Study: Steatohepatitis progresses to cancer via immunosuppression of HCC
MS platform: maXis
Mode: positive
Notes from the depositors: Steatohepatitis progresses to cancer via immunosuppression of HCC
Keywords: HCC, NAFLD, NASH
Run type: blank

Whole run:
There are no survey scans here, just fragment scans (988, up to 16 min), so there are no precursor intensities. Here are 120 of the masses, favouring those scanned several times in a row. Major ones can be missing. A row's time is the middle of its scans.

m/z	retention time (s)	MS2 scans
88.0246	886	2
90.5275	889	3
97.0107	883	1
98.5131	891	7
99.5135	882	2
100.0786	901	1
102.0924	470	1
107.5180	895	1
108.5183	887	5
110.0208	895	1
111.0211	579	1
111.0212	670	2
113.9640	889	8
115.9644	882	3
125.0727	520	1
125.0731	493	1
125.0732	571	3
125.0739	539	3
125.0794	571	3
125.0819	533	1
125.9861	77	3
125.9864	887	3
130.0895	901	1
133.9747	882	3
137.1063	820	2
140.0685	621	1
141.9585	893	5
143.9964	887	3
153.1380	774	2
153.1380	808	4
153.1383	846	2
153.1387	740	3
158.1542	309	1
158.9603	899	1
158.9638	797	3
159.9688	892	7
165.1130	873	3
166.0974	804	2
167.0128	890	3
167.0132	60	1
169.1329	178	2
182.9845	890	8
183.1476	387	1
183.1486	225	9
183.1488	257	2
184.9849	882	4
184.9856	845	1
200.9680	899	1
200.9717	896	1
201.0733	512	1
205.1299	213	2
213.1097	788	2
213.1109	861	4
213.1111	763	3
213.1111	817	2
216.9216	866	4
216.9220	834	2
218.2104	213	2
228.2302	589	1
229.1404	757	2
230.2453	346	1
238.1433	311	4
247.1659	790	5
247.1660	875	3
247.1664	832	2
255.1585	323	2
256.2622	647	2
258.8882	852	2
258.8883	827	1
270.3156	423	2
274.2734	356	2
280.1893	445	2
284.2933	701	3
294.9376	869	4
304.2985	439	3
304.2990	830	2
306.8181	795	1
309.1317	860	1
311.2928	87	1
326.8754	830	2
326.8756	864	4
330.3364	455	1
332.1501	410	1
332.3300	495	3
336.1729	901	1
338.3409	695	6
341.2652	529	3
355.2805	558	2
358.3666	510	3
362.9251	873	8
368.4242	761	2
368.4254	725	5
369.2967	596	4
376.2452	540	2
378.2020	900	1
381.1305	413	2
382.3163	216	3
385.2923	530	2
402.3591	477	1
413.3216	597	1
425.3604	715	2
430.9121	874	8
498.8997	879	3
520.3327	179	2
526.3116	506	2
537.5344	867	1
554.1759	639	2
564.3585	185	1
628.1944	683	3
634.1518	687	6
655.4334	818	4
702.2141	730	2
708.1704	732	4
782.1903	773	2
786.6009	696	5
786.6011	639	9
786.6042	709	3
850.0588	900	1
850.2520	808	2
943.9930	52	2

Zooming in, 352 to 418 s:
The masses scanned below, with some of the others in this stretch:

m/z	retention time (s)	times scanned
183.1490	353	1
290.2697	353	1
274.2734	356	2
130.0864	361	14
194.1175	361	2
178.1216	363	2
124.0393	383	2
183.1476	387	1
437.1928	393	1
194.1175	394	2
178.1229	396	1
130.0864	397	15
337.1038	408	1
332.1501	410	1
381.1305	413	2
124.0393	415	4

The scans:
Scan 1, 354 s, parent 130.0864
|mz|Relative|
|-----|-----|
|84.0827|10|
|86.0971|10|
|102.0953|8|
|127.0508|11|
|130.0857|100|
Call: Likely formula C6H11NO2 ([M+H]+, ion C6H12NO2+).

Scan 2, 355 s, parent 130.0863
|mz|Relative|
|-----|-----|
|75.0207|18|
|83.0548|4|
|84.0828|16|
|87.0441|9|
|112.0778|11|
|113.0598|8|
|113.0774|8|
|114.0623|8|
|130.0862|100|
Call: Composition C6H12NO2+; not identified further.

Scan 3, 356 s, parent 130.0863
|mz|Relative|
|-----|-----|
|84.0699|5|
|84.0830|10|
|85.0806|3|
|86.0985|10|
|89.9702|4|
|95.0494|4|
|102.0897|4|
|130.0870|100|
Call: Composition C6H12NO2+; not identified further.

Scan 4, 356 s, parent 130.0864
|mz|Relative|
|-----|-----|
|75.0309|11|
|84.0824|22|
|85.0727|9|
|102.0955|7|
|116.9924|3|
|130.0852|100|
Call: Likely formula C6H11NO2 ([M+H]+, ion C6H12NO2+).
Annotated peaks: m/z 84.0824 C5H10N+; m/z 130.0852 C6H12NO2+ (precursor)

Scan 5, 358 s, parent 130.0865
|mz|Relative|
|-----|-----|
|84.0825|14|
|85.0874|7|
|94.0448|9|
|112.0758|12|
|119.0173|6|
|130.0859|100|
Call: Likely formula C6H11NO2 ([M+H]+, ion C6H12NO2+).

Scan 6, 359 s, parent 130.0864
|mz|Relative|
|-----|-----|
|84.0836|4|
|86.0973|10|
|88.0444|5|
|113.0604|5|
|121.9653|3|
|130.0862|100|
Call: Likely formula C6H11NO2 ([M+H]+, ion C6H12NO2+).
Annotated peaks: m/z 86.0973 C5H12N+; m/z 113.0604 C6H9O2+; m/z 130.0862 C6H12NO2+ (precursor)

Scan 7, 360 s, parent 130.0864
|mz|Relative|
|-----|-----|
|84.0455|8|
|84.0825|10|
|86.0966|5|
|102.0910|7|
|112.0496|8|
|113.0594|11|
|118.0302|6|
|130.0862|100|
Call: Composition C6H12NO2+; not identified further.
Annotated peaks: m/z 84.0455 C4H6NO+; m/z 86.0966 C5H12N+; m/z 102.0910 C5H12NO+; m/z 113.0594 C6H9O2+; m/z 130.0862 C6H12NO2+ (precursor)

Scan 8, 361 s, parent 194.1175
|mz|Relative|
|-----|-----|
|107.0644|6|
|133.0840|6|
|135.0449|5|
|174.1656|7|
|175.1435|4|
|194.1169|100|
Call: Tentative composition C11H16NO2+.

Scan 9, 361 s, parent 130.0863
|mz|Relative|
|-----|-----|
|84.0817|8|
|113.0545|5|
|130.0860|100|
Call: Composition C6H12NO2+; not identified further. A better scan would help confirm this.
Annotated peaks: m/z 84.0817 C5H10N+; m/z 130.0860 C6H12NO2+ (precursor)
Ranked candidates for C6H11NO2 [M+H]+: 2-(aminomethyl)pent-3-enoic acid, CC=CC(CN)C(=O)O: 7%; 2-amino-3-methylpent-3-enoic acid, CC=C(C)C(N)C(=O)O: 4%; 4-aminohex-4-enoic acid, CC=C(N)CCC(=O)O: 4%; CC1(C(N)C(=O)O)CC1: 3%; something else: 82%

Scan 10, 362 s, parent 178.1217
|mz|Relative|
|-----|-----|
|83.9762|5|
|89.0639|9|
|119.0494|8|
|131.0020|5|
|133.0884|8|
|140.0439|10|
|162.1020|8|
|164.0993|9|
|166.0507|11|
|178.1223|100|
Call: Composition C11H16NO+; not identified further. A better scan would help confirm this.

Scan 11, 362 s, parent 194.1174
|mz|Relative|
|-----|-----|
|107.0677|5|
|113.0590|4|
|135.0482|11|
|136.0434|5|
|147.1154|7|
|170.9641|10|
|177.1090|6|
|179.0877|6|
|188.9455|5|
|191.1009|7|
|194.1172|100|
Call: Tentative composition C11H16NO2+. A better scan would help confirm this.

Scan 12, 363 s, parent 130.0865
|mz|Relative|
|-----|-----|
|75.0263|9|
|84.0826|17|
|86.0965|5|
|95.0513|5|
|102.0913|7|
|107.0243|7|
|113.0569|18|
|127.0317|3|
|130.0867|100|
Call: Composition C6H12NO2+; not identified further.

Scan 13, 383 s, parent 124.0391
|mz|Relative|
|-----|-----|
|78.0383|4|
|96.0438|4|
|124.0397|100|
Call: Composition C6H6NO2+; not identified further. A better scan would help confirm this.

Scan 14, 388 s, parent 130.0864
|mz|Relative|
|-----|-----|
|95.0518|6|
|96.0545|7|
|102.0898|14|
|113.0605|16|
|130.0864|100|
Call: Composition C6H12NO2+; not identified further.
Annotated peaks: m/z 102.0898 C5H12NO+; m/z 113.0605 C6H9O2+; m/z 130.0864 C6H12NO2+ (precursor)
Ranked candidates for C6H11NO2 [M+H]+: vigabatrin, C=CC(N)CCC(=O)O: 26%; 4-amino-2-methylpent-2-enoic acid, CC(=CC(C)N)C(=O)O: 4%; 2-amino-5-oxohexanal, CC(=O)CCC(N)C=O: 3%; something else: 67%

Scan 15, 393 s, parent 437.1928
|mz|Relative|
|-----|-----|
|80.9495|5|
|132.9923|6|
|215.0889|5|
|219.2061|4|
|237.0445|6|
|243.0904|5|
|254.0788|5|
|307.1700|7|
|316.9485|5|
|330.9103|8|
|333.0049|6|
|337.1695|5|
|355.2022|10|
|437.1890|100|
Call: Tentative composition C24H30NaO6+. A better scan would help confirm this.

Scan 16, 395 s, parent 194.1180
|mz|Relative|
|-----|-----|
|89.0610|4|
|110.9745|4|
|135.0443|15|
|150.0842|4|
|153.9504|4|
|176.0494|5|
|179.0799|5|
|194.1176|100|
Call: Tentative composition C11H16NO2+.

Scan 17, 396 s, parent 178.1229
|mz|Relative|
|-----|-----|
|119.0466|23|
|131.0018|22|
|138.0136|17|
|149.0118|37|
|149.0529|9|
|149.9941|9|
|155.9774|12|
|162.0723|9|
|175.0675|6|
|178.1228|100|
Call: Tentative composition C11H16NO+. A better scan would help confirm this. Some main peaks are unassigned, so the spectrum may be mixed.

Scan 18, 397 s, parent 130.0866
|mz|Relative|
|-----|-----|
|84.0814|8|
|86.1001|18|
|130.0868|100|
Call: Composition C6H12NO2+; not identified further. A better scan would help confirm this.

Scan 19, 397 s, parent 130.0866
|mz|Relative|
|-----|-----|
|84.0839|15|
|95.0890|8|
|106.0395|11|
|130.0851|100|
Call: Tentative composition C6H12NO2+.

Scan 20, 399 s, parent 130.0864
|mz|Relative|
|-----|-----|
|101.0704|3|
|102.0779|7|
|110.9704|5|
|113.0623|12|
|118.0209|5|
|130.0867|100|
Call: Tentative composition C6H12NO2+.

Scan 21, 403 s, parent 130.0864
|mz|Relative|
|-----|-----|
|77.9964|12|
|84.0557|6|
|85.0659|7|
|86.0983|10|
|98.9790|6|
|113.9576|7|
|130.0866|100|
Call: Tentative composition C6H12NO2+.

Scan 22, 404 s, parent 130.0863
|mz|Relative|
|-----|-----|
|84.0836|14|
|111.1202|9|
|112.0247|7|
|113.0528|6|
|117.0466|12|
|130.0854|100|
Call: Composition C6H12NO2+; not identified further.

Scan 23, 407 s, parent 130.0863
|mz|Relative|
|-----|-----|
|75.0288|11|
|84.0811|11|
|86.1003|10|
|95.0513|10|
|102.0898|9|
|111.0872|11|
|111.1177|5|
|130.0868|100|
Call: Likely formula C6H11NO2 ([M+H]+, ion C6H12NO2+).

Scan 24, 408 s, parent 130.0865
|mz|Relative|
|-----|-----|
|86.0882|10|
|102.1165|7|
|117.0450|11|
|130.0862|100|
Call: Tentative composition C6H12NO2+.

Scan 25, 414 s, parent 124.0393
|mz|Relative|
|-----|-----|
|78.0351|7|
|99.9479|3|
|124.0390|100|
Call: Likely formula C6H5NO2 ([M+H]+, ion C6H6NO2+).
Annotated peaks: m/z 78.0351 C5H4N+; m/z 124.0390 C6H6NO2+ (precursor)
Ranked candidates for C6H5NO2 [M+H]+: Picolinic acid, O=C(O)c1ccccn1: 29%; something else: 71%

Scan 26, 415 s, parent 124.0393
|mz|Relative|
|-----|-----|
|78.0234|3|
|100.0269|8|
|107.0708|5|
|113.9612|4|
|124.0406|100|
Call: Tentative composition C6H6NO2+. A better scan would help confirm this.

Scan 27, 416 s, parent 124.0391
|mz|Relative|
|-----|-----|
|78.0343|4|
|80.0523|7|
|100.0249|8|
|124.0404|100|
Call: Likely formula C6H5NO2 ([M+H]+, ion C6H6NO2+).

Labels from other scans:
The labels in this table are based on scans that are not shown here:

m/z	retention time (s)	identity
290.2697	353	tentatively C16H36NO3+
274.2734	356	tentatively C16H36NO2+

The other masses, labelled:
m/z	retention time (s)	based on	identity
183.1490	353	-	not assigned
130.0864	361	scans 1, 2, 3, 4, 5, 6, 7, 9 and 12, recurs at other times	probably C6H11NO2 [M+H]+ (perhaps background, or a peak's tail)
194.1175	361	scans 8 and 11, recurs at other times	tentatively C11H16NO2+ (perhaps background, or a peak's tail)
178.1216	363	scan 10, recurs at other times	probably C11H16NO+ (perhaps background, or a peak's tail)
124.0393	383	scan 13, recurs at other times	probably C6H6NO2+ (perhaps background, or a peak's tail)
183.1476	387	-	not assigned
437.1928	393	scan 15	tentatively C24H30NaO6+
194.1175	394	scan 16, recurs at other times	tentatively C11H16NO2+ (perhaps background, or a peak's tail)
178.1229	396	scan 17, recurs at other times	tentatively C11H16NO+ (the spectrum may be mixed) (perhaps background, or a peak's tail)
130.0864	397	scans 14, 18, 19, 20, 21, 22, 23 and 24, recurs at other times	probably C6H11NO2 [M+H]+ (perhaps background, or a peak's tail)
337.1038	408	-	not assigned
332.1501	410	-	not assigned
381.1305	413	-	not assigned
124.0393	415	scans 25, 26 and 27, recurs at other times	probably C6H5NO2 [M+H]+ (perhaps background, or a peak's tail)